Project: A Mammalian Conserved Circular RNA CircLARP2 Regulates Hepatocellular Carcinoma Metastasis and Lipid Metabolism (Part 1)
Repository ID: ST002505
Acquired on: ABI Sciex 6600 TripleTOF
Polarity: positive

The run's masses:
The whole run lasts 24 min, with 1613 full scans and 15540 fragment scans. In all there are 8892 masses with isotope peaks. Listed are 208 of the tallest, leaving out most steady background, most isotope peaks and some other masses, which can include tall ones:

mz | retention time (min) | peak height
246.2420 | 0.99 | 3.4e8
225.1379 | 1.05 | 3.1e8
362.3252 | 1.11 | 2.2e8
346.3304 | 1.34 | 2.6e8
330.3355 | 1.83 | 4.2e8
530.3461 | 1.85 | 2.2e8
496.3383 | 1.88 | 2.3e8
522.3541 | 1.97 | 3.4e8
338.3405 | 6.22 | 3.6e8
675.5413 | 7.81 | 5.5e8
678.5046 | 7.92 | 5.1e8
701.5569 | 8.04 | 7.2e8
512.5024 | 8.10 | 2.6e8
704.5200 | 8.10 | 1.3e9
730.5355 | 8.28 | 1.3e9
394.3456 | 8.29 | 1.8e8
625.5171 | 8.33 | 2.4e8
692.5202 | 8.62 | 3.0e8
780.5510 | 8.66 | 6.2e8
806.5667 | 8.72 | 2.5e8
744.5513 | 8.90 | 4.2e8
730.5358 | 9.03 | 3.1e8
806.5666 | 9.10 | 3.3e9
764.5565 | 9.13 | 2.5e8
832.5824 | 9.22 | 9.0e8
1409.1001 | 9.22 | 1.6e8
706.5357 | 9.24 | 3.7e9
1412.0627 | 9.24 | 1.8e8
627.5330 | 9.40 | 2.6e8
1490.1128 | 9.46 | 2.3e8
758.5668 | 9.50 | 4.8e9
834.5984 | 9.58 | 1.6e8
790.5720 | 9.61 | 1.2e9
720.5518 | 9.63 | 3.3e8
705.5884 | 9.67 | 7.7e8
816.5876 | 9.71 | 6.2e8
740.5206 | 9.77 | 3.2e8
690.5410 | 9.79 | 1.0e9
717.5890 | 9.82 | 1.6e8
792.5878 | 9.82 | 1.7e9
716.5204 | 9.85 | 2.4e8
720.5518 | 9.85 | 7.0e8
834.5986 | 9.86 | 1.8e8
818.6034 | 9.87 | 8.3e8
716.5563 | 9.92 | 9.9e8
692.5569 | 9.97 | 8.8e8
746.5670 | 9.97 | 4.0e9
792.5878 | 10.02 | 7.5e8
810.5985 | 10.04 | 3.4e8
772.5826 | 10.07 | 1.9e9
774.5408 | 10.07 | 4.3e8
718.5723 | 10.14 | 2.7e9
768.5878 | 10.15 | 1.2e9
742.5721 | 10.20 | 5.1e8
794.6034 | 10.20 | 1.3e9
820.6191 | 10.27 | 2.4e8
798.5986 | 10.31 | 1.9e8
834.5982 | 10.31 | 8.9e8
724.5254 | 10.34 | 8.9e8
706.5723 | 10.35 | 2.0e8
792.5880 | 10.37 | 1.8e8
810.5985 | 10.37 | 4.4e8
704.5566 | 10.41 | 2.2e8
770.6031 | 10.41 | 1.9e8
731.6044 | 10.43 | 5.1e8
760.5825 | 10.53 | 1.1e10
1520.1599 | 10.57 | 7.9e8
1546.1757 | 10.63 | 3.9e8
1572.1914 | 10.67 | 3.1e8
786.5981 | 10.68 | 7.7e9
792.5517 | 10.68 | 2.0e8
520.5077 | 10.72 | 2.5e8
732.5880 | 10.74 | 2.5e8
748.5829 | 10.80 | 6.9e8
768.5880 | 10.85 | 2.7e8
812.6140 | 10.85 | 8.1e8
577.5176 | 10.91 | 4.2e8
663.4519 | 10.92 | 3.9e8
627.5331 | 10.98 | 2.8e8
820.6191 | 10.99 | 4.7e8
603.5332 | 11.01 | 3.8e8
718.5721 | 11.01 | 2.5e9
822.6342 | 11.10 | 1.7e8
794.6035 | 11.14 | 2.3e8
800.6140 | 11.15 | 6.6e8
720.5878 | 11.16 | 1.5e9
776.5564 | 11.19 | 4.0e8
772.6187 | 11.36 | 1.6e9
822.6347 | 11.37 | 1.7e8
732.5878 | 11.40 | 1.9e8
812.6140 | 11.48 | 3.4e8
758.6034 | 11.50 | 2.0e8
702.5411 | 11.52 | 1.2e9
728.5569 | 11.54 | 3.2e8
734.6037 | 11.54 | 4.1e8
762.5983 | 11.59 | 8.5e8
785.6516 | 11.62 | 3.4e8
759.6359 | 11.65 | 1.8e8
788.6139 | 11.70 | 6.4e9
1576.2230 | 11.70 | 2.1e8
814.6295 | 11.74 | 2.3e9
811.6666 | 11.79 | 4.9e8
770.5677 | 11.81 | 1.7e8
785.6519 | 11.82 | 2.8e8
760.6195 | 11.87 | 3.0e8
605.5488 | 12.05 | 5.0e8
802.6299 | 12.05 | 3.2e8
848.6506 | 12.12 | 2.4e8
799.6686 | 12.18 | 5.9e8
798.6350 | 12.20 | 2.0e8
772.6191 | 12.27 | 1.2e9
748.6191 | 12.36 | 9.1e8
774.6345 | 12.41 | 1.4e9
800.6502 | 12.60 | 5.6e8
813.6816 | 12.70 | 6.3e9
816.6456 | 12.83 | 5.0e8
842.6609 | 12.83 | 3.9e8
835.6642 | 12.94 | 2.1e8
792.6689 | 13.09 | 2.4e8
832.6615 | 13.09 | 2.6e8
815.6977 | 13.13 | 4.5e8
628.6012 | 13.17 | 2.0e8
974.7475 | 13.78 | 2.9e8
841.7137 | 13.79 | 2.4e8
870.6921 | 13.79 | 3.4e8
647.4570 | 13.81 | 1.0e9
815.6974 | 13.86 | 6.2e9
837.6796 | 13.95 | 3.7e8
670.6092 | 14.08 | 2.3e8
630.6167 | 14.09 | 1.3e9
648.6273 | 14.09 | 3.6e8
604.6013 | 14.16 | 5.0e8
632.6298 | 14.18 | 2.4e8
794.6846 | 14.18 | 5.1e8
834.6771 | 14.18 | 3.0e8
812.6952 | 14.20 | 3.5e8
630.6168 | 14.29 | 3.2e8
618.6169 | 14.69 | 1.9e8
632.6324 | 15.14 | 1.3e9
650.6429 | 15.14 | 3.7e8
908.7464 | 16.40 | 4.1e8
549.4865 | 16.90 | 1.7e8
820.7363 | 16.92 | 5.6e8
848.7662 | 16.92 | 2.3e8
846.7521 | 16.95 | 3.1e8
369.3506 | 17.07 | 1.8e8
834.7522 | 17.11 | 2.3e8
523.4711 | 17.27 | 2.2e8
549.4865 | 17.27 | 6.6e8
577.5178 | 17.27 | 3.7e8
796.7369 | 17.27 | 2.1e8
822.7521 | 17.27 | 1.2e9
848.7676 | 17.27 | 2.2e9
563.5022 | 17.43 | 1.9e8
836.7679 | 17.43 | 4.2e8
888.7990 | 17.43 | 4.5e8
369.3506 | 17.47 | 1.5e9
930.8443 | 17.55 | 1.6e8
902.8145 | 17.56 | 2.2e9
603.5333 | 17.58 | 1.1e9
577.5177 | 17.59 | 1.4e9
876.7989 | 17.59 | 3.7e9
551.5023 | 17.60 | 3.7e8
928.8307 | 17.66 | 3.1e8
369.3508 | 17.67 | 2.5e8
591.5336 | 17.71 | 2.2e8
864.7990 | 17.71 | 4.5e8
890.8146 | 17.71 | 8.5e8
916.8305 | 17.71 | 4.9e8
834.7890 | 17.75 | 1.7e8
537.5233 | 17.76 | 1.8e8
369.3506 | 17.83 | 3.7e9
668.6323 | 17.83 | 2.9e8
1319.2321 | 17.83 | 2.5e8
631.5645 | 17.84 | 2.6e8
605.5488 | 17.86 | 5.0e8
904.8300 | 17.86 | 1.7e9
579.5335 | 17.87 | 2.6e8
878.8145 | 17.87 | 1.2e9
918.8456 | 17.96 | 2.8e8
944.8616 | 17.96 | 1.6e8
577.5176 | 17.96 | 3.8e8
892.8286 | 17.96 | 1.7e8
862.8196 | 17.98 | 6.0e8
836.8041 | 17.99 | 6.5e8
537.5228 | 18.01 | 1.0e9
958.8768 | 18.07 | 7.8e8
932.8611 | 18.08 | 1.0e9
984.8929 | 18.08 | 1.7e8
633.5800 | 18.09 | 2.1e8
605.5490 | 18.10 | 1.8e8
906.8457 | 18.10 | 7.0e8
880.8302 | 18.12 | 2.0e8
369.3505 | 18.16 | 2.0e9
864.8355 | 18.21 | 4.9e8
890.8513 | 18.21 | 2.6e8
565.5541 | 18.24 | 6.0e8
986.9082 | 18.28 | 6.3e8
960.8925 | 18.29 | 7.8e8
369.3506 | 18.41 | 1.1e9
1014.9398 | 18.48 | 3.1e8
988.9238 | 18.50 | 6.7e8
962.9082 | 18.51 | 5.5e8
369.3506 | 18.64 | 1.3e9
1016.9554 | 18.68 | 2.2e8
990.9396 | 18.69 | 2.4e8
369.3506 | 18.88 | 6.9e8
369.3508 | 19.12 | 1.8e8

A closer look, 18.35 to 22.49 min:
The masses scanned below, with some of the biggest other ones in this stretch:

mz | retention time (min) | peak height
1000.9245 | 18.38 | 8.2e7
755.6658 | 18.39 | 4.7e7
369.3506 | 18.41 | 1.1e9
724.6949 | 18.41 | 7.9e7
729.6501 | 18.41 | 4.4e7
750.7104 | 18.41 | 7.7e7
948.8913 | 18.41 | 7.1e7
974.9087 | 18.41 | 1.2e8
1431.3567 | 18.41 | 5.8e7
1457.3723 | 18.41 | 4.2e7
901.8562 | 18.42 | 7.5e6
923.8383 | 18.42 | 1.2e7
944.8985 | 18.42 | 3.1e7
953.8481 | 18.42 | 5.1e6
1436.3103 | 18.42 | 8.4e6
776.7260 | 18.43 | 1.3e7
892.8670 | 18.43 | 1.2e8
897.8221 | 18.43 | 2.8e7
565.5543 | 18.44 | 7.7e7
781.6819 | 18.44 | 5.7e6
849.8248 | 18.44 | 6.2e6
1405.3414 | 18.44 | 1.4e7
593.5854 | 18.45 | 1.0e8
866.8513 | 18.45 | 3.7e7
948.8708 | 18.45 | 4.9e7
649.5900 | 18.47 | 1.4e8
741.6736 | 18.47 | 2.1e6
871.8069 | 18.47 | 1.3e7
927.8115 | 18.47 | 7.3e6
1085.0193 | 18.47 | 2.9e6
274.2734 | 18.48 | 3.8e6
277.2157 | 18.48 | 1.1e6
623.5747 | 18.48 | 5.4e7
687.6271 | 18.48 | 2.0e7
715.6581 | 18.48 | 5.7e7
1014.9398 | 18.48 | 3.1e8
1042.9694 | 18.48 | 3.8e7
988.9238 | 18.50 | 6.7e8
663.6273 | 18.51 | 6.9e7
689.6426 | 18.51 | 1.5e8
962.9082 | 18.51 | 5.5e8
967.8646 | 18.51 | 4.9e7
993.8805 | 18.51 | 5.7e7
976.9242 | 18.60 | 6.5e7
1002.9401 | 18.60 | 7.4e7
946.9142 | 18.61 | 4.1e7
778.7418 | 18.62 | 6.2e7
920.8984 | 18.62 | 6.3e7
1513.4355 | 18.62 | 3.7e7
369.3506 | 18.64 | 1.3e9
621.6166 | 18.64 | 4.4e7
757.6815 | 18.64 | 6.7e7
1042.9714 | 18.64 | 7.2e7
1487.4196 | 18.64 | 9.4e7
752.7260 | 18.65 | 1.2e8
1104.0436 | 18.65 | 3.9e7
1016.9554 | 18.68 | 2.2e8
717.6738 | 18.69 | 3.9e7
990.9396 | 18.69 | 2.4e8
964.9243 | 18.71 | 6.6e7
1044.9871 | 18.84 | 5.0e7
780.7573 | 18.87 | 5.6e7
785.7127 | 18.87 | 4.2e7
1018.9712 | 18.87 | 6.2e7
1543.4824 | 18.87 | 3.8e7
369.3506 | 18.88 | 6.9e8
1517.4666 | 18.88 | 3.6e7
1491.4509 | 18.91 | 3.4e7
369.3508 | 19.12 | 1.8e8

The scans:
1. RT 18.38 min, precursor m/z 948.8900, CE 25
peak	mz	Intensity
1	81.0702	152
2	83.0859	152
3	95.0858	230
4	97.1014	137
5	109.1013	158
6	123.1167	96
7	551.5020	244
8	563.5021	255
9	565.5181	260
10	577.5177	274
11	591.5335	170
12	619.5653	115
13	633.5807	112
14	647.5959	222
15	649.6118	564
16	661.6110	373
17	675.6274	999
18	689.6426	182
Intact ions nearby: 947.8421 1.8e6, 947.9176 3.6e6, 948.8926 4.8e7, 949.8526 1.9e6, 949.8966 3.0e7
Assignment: [M+NH4]+ of TG 57:1, C60H114O6 (rule-based lipid annotation).
Peak formulas, by exact mass:
81.0702: C6H9+
83.0859: C6H11+
95.0858: C7H11+
97.1014: C7H13+
109.1013: C8H13+
123.1167: C9H15+
551.5020: C35H67O4+
563.5021: C36H67O4+
565.5181: C36H69O4+
577.5177: C37H69O4+
591.5335: C38H71O4+
619.5653: C40H75O4+
633.5807: C41H77O4+
647.5959: C42H79O4+
649.6118: C42H81O4+
661.6110: C43H81O4+
675.6274: C44H83O4+
689.6426: C45H85O4+

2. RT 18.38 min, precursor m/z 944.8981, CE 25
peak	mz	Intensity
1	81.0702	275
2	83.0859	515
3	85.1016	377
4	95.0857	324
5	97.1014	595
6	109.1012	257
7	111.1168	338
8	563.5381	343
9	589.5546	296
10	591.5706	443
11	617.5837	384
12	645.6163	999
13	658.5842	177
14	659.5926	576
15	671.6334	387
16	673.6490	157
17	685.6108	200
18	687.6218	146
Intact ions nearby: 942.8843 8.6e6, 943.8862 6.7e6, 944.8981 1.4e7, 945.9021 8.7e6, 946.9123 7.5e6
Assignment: Ion formula probably C61H118NO5+.
Peak formulas, by exact mass:
81.0702: C6H9+
83.0859: C6H11+
85.1016: C6H13+
95.0857: C7H11+
97.1014: C7H13+
109.1012: C8H13+
111.1168: C8H15+
563.5381: C37H71O3+
589.5546: C39H73O3+
591.5706: C39H75O3+
645.6163: C43H81O3+
671.6334: C45H83O3+
673.6490: C45H85O3+

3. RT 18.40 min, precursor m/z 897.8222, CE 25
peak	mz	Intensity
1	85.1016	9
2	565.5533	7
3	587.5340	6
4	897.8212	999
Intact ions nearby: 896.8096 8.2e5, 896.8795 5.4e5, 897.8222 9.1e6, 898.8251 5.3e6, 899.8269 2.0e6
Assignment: Ion formula probably C57H110NaO5+.

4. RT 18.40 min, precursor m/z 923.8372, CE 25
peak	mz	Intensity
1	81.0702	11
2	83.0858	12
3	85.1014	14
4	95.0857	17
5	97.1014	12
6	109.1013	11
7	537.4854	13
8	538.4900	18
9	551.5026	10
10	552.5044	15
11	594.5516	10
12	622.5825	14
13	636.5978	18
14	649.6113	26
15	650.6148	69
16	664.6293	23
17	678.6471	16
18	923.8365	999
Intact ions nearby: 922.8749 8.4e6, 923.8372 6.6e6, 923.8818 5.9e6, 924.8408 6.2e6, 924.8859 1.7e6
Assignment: Ion formula probably C59H112NaO5+. This ion alone may not settle the call.

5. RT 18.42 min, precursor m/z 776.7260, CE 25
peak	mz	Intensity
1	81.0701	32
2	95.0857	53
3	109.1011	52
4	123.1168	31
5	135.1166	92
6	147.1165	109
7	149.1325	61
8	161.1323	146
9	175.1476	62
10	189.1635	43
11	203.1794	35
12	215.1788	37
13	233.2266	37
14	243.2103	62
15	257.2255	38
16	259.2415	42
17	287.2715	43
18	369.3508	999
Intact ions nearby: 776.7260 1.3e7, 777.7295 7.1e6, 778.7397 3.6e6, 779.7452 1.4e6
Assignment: Tentatively the lipid CE 26:3 (C53H90O2, [M+NH4]+). Estimated probability 0.63.
Peak formulas, by exact mass:
95.0857: C7H11+
109.1011: C8H13+
135.1166: C10H15+
147.1165: C11H15+
149.1325: C11H17+
161.1323: C12H17+
175.1476: C13H19+
189.1635: C14H21+
243.2103: C18H27+
259.2415: C19H31+
369.3508: C27H45+

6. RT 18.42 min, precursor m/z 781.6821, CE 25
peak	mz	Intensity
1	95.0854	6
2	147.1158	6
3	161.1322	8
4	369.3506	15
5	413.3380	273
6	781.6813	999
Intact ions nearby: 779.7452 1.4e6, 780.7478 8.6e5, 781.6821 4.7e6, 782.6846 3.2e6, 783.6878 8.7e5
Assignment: Comes out with scan 5, and together they fit one molecule, C53H90O2, as [M+NH4]+ there and [M+Na]+ here. Tentatively the lipid CE 26:3 (C53H90O2, [M+Na]+). This ion alone may not settle the call. Estimated probability 0.59.
Peak formulas, by exact mass:
369.3506: C27H45+
413.3380: C26H46NaO2+
781.6813: C53H90NaO2+ (precursor)

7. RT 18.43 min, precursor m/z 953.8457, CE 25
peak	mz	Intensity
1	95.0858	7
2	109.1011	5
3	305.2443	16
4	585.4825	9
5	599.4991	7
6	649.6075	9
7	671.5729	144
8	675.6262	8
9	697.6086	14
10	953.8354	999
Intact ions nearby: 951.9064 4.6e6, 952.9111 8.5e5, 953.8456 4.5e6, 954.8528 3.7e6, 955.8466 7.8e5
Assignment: Elutes with scan 1, and the two masses fit one molecule, C60H114O6, as [M+NH4]+ there and [M+Na]+ here. So this ion is probably C60H114NaO6+.

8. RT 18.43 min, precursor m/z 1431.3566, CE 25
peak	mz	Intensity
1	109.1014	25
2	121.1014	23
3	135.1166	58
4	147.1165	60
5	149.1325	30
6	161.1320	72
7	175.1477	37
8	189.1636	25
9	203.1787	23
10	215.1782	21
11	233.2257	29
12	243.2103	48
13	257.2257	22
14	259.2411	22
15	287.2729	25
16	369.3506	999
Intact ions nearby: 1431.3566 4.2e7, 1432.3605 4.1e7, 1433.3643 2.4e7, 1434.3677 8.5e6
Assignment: Tentatively the lipid CE 22:1 (C49H86O2, [2M+NH4]+). This ion alone may not settle the call. Estimated probability 0.64.
Peak formulas, by exact mass:
135.1166: C10H15+
147.1165: C11H15+
161.1320: C12H17+
243.2103: C18H27+
369.3506: C27H45+

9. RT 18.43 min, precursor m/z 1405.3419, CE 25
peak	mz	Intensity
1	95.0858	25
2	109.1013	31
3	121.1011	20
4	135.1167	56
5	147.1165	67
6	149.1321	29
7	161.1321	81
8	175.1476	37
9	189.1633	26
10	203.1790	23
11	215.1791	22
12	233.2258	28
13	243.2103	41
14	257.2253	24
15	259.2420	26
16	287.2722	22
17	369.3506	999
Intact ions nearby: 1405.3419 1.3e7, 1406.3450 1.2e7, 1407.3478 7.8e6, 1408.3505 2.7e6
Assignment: By mass alone: 161.1321 C12H17+, 147.1165 C11H15+, 135.1167 C10H15+.

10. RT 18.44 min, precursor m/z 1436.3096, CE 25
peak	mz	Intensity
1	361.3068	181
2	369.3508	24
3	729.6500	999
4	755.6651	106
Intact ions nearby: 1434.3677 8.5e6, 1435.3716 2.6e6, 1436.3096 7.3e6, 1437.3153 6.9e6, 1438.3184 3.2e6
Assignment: Appears at about the same time as scan 8, and together they fit one molecule, C49H86O2, as [2M+NH4]+ there and [2M+Na]+ here. That would make the ion C98H172NaO4+.

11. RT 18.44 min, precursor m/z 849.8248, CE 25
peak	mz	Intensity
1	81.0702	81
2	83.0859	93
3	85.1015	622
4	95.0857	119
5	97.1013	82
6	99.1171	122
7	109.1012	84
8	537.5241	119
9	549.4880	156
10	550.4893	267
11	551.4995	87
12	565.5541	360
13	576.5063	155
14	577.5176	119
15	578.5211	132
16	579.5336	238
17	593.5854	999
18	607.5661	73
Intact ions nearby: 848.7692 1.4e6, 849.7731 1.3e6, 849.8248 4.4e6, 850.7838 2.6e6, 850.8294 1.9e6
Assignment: Ion formula probably C55H109O5+.
Peak formulas, by exact mass:
81.0702: C6H9+
83.0859: C6H11+
85.1015: C6H13+
95.0857: C7H11+
97.1013: C7H13+
99.1171: C7H15+
109.1012: C8H13+
537.5241: C35H69O3+
565.5541: C37H73O3+
579.5336: C37H71O4+
593.5854: C39H77O3+
607.5661: C39H75O4+

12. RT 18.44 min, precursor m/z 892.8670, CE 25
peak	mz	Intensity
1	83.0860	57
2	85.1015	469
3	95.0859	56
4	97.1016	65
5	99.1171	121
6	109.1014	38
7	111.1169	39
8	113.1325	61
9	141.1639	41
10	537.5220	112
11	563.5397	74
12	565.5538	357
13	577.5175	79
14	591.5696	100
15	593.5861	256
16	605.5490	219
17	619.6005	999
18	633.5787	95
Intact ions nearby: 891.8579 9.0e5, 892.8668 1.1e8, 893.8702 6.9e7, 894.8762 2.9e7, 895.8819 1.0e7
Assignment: The ion is C57H114NO5+.

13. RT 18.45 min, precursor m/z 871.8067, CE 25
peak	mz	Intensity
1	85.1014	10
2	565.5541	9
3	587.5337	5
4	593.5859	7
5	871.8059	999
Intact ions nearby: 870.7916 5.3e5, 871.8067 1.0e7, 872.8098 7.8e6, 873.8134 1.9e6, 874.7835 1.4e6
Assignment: Elutes with scan 11, and the two masses fit one molecule, C55H108O5, as [M+H]+ there and [M+Na]+ here. The ion is then C55H108NaO5+.
Peak formulas, by exact mass:
85.1014: C6H13+
565.5541: C37H73O3+
593.5859: C39H77O3+
871.8059: C55H108NaO5+ (precursor)

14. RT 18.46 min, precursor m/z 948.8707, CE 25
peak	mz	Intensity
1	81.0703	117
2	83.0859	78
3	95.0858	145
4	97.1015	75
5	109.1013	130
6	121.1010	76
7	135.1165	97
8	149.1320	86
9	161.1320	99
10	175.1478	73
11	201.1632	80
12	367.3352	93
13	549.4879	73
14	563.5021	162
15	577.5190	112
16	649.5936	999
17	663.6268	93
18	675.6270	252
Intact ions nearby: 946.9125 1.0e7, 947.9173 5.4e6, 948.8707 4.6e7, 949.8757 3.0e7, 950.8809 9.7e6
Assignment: By mass alone: 135.1165 C10H15+, 121.1010 C9H13+, 109.1013 C8H13+, 97.1015 C7H13+, 95.0858 C7H11+, 83.0859 C6H11+, 81.0703 C6H9+.

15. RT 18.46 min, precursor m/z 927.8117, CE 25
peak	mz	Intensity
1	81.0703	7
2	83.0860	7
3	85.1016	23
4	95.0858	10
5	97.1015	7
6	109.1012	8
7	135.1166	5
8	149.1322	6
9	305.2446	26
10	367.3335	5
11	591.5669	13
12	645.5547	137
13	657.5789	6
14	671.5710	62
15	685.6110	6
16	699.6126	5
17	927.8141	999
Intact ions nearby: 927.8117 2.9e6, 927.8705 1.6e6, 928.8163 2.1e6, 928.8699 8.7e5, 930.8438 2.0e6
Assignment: By mass alone: 109.1012 C8H13+, 97.1015 C7H13+, 95.0858 C7H11+, 85.1016 C6H13+, 83.0860 C6H11+.

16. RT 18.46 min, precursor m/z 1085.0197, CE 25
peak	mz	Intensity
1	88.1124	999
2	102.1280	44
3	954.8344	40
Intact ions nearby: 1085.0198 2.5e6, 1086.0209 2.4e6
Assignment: Ion formula probably C70H134NO6+. Estimated probability 0.79.

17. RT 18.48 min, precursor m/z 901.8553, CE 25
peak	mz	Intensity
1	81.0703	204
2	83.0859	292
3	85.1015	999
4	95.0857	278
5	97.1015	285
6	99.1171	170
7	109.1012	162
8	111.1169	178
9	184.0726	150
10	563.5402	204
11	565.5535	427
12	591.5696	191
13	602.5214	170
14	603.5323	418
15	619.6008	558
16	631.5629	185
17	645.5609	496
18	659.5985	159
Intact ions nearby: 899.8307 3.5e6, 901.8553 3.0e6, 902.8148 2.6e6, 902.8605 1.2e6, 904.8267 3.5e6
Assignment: Ion formula probably C59H113O5+.
Peak formulas, by exact mass:
81.0703: C6H9+
83.0859: C6H11+
85.1015: C6H13+
95.0857: C7H11+
97.1015: C7H13+
99.1171: C7H15+
109.1012: C8H13+
111.1169: C8H15+
563.5402: C37H71O3+
591.5696: C39H75O3+
619.6008: C41H79O3+
659.5985: C43H79O4+

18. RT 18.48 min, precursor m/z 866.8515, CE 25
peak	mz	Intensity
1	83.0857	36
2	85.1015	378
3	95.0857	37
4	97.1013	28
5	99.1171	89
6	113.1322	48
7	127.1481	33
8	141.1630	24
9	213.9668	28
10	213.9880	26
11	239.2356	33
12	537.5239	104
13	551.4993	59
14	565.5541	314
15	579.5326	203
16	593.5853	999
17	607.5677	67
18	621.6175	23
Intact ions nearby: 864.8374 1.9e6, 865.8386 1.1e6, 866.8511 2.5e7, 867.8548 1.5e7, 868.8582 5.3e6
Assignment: Comes out with scan 11, and the two masses fit one molecule, C55H108O5, as [M+H]+ there and [M+NH4]+ here. So this ion is probably C55H112NO5+.
Peak formulas, by exact mass:
85.1015: C6H13+
99.1171: C7H15+
113.1322: C8H17+
537.5239: C35H69O3+
565.5541: C37H73O3+
593.5853: C39H77O3+

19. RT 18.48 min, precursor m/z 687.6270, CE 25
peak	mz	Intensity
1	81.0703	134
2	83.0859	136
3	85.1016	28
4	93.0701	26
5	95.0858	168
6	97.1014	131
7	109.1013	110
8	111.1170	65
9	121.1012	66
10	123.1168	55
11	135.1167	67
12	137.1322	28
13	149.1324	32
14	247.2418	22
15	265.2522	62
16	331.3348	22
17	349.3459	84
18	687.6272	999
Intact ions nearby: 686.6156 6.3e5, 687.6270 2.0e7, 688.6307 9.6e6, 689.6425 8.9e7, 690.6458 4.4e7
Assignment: The ion is C45H83O4+. Estimated probability 0.99. Likely class: Glycerolipids.
Peak formulas, by exact mass:
81.0703: C6H9+
83.0859: C6H11+
85.1016: C6H13+
93.0701: C7H9+
95.0858: C7H11+
97.1014: C7H13+
109.1013: C8H13+
111.1170: C8H15+
121.1012: C9H13+
123.1168: C9H15+
135.1167: C10H15+
137.1322: C10H17+
149.1324: C11H17+
247.2418: C18H31+
265.2522: C18H33O+
349.3459: C24H45O+
687.6272: C45H83O4+ (precursor)

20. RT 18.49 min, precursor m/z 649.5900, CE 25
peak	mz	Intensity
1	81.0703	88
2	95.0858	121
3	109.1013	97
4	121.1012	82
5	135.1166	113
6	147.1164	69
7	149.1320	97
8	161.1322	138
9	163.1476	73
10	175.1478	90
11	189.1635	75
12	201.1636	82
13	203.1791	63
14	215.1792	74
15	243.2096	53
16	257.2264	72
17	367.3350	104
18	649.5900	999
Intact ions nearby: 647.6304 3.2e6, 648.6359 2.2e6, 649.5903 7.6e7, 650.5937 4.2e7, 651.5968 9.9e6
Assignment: Ion formula probably C45H77O2+. Estimated probability 0.67.
Peak formulas, by exact mass:
81.0703: C6H9+
95.0858: C7H11+
109.1013: C8H13+
121.1012: C9H13+
135.1166: C10H15+
147.1164: C11H15+
149.1320: C11H17+
161.1322: C12H17+
163.1476: C12H19+
175.1478: C13H19+
189.1635: C14H21+
201.1636: C15H21+
203.1791: C15H23+
215.1792: C16H23+
257.2264: C19H29+
367.3350: C27H43+
649.5900: C45H77O2+ (precursor)

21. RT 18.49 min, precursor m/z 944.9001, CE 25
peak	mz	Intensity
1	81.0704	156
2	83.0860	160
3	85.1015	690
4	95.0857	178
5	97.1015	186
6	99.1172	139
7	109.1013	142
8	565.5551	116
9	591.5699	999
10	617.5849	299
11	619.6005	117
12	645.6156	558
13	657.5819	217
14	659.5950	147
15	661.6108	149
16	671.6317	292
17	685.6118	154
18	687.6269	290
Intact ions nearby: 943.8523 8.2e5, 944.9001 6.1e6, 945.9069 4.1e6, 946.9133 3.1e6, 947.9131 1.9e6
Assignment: The ion is C61H118NO5+. This ion alone may not settle the call. Estimated probability 0.92.
Peak formulas, by exact mass:
81.0704: C6H9+
83.0860: C6H11+
85.1015: C6H13+
95.0857: C7H11+
97.1015: C7H13+
99.1172: C7H15+
109.1013: C8H13+
565.5551: C37H73O3+
591.5699: C39H75O3+
617.5849: C41H77O3+
671.6317: C45H83O3+
687.6269: C45H83O4+

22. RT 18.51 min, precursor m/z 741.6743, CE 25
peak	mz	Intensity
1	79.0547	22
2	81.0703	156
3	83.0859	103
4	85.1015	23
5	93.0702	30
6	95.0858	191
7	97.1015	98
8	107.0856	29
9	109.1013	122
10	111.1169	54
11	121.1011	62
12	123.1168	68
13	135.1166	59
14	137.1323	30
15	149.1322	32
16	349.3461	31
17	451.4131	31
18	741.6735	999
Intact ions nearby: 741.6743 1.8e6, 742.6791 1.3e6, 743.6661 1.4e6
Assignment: Ion formula probably C49H89O4+.
Peak formulas, by exact mass:
79.0547: C6H7+
81.0703: C6H9+
83.0859: C6H11+
85.1015: C6H13+
93.0702: C7H9+
95.0858: C7H11+
97.1015: C7H13+
107.0856: C8H11+
109.1013: C8H13+
111.1169: C8H15+
121.1011: C9H13+
123.1168: C9H15+
135.1166: C10H15+
137.1323: C10H17+
149.1322: C11H17+
349.3461: C24H45O+
741.6735: C49H89O4+ (precursor)

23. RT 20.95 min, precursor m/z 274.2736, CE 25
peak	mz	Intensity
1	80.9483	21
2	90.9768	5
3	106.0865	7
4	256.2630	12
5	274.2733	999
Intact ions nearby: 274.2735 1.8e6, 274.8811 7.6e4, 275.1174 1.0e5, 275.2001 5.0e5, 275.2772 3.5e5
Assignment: Ion formula probably C16H36NO2+.

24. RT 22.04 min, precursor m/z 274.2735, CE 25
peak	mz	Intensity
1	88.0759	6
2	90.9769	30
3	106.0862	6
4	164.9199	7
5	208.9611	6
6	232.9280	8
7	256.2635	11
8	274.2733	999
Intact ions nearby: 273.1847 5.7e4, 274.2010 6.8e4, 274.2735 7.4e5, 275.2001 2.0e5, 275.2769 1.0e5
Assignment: Ion formula probably C16H36NO2+.

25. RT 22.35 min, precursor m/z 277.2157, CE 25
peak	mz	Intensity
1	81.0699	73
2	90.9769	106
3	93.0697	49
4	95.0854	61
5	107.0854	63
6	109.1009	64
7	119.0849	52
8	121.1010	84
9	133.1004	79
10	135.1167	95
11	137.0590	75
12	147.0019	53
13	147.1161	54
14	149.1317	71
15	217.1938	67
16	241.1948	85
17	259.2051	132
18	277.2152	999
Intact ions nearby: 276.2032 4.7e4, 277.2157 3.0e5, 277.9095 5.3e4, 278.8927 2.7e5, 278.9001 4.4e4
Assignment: The ion is C18H29O2+. Estimated probability 1.00.
Peak formulas, by exact mass:
81.0699: C6H9+
93.0697: C7H9+
95.0854: C7H11+
107.0854: C8H11+
109.1009: C8H13+
119.0849: C9H11+
121.1010: C9H13+
133.1004: C10H13+
135.1167: C10H15+
137.0590: C8H9O2+
147.1161: C11H15+
149.1317: C11H17+
241.1948: C18H25+
259.2051: C18H27O+
277.2152: C18H29O2+ (precursor)

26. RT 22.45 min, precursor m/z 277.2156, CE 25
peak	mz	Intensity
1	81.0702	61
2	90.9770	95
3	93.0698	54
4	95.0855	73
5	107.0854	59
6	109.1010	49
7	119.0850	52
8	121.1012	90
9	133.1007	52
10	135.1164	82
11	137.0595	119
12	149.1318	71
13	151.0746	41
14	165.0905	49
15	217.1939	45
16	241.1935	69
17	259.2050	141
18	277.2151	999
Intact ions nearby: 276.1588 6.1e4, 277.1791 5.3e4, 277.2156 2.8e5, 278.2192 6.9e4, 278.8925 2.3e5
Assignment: The ion is C18H29O2+. Estimated probability 1.00.
Peak formulas, by exact mass:
81.0702: C6H9+
93.0698: C7H9+
95.0855: C7H11+
107.0854: C8H11+
109.1010: C8H13+
119.0850: C9H11+
121.1012: C9H13+
133.1007: C10H13+
135.1164: C10H15+
137.0595: C8H9O2+
149.1318: C11H17+
151.0746: C9H11O2+
165.0905: C10H13O2+
259.2050: C18H27O+
277.2151: C18H29O2+ (precursor)

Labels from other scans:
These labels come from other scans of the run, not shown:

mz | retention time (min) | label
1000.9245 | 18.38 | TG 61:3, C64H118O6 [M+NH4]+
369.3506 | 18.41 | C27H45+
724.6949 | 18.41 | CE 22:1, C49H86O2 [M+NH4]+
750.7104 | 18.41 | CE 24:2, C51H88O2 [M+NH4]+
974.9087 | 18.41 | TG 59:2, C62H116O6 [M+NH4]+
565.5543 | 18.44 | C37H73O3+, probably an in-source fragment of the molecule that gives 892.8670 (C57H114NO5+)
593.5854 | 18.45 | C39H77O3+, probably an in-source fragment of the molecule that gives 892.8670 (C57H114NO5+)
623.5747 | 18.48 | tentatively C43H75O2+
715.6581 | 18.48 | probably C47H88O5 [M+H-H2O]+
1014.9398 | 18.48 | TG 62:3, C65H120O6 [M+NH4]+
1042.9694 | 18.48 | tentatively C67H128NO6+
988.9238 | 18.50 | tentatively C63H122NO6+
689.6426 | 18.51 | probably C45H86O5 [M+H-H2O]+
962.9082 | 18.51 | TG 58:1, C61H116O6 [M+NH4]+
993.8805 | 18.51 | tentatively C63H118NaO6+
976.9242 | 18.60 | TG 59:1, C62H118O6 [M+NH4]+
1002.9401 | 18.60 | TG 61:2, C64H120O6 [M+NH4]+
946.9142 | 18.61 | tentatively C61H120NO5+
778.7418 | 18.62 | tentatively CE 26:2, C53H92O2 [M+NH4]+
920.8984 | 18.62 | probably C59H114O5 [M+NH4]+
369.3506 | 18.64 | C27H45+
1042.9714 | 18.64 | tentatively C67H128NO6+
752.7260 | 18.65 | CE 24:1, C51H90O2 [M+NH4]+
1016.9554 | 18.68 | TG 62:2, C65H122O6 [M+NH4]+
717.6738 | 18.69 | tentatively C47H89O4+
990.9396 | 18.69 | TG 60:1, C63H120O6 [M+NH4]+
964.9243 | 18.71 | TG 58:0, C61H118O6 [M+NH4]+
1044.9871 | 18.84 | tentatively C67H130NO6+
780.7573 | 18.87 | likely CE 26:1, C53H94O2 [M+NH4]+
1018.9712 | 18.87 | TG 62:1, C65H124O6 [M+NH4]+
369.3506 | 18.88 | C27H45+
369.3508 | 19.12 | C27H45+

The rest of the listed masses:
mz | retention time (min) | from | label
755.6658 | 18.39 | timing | probably [M+Na]+ of the molecule that gives 750.7104 (CE 24:2)
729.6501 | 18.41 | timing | probably [M+Na]+ of the molecule that gives 724.6949 (CE 22:1)
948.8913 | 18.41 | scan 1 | TG 57:1, C60H114O6 [M+NH4]+
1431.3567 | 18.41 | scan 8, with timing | probably [2M+NH4]+ of the molecule that gives 724.6949 (CE 22:1)
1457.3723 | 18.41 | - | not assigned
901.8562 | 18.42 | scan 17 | tentatively C59H113O5+
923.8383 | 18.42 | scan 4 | tentatively C59H112NaO5+
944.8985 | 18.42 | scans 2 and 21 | tentatively C61H118NO5+
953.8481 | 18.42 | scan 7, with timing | probably [M+Na]+ of the molecule that gives 948.8913 (TG 57:1)
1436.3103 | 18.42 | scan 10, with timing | probably [2M+Na]+ of the molecule that gives 724.6949 (CE 22:1)
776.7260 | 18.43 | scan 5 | tentatively CE 26:3, C53H90O2 [M+NH4]+
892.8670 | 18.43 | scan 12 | probably C57H114NO5+
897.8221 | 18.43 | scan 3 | tentatively C57H110NaO5+
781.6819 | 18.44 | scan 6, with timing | probably [M+Na]+ of the molecule that gives 776.7260 (tentatively CE 26:3)
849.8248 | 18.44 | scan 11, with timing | probably [M+H]+ of the molecule that gives 866.8513 (tentatively C55H108O5)
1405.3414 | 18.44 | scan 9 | not assigned
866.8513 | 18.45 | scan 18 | tentatively C55H112NO5+, which with 849.8248 and 871.8069 fits [M+NH4]+ of C55H108O5
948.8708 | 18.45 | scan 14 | not assigned
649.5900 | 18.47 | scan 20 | tentatively C45H77O2+
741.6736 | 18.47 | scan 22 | tentatively C49H89O4+
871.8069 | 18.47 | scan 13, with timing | probably [M+Na]+ of the molecule that gives 866.8513 (tentatively C55H108O5)
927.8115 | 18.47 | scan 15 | not assigned
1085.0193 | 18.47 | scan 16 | tentatively C70H134NO6+
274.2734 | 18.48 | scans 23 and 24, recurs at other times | tentatively C16H36NO2+ (perhaps background, or a peak's tail)
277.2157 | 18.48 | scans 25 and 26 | C18H29O2+
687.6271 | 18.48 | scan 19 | C45H83O4+
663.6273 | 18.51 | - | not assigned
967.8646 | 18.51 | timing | probably [M+Na]+ of the molecule that gives 962.9082 (TG 58:1)
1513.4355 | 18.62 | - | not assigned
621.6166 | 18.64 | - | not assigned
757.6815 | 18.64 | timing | probably [M+Na]+ of the molecule that gives 752.7260 (CE 24:1)
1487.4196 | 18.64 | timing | probably [2M+NH4]+ of the molecule that gives 752.7260 (CE 24:1)
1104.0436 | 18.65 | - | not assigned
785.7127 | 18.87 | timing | probably [M+Na]+ of the molecule that gives 780.7573 (likely CE 26:1)
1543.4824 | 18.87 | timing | probably [2M+NH4]+ of the molecule that gives 780.7573 (likely CE 26:1)
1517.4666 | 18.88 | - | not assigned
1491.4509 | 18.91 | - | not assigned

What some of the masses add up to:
- At 18.41 min, 2 masses probably come from one molecule, TG 57:1 (C60H114O6): 948.8913 [M+NH4]+ and 953.8481 [M+Na]+.
- At 18.41 min, 4 masses probably come from one molecule, CE 22:1 (C49H86O2): 724.6949 [M+NH4]+, 729.6501 [M+Na]+, 1436.3103 [2M+Na]+ and 1431.3567 [2M+NH4]+.
- At 18.41 min, 2 masses probably come from one molecule, CE 24:2 (C51H88O2): 750.7104 [M+NH4]+ and 755.6658 [M+Na]+.
- At 18.43 min, 2 masses probably come from one molecule, tentatively CE 26:3 (C53H90O2): 776.7260 [M+NH4]+ and 781.6819 [M+Na]+.
- At 18.45 min, 3 masses probably come from one molecule, C55H108O5: 866.8513 [M+NH4]+, 849.8248 [M+H]+ and 871.8069 [M+Na]+.
- At 18.51 min, 2 masses probably come from one molecule, TG 58:1 (C61H116O6): 962.9082 [M+NH4]+ and 967.8646 [M+Na]+.
- At 18.65 min, 3 masses probably come from one molecule, CE 24:1 (C51H90O2): 752.7260 [M+NH4]+, 757.6815 [M+Na]+ and 1487.4196 [2M+NH4]+.
- At 18.87 min, 3 masses probably come from one molecule, likely CE 26:1 (C53H94O2): 780.7573 [M+NH4]+, 785.7127 [M+Na]+ and 1543.4824 [2M+NH4]+.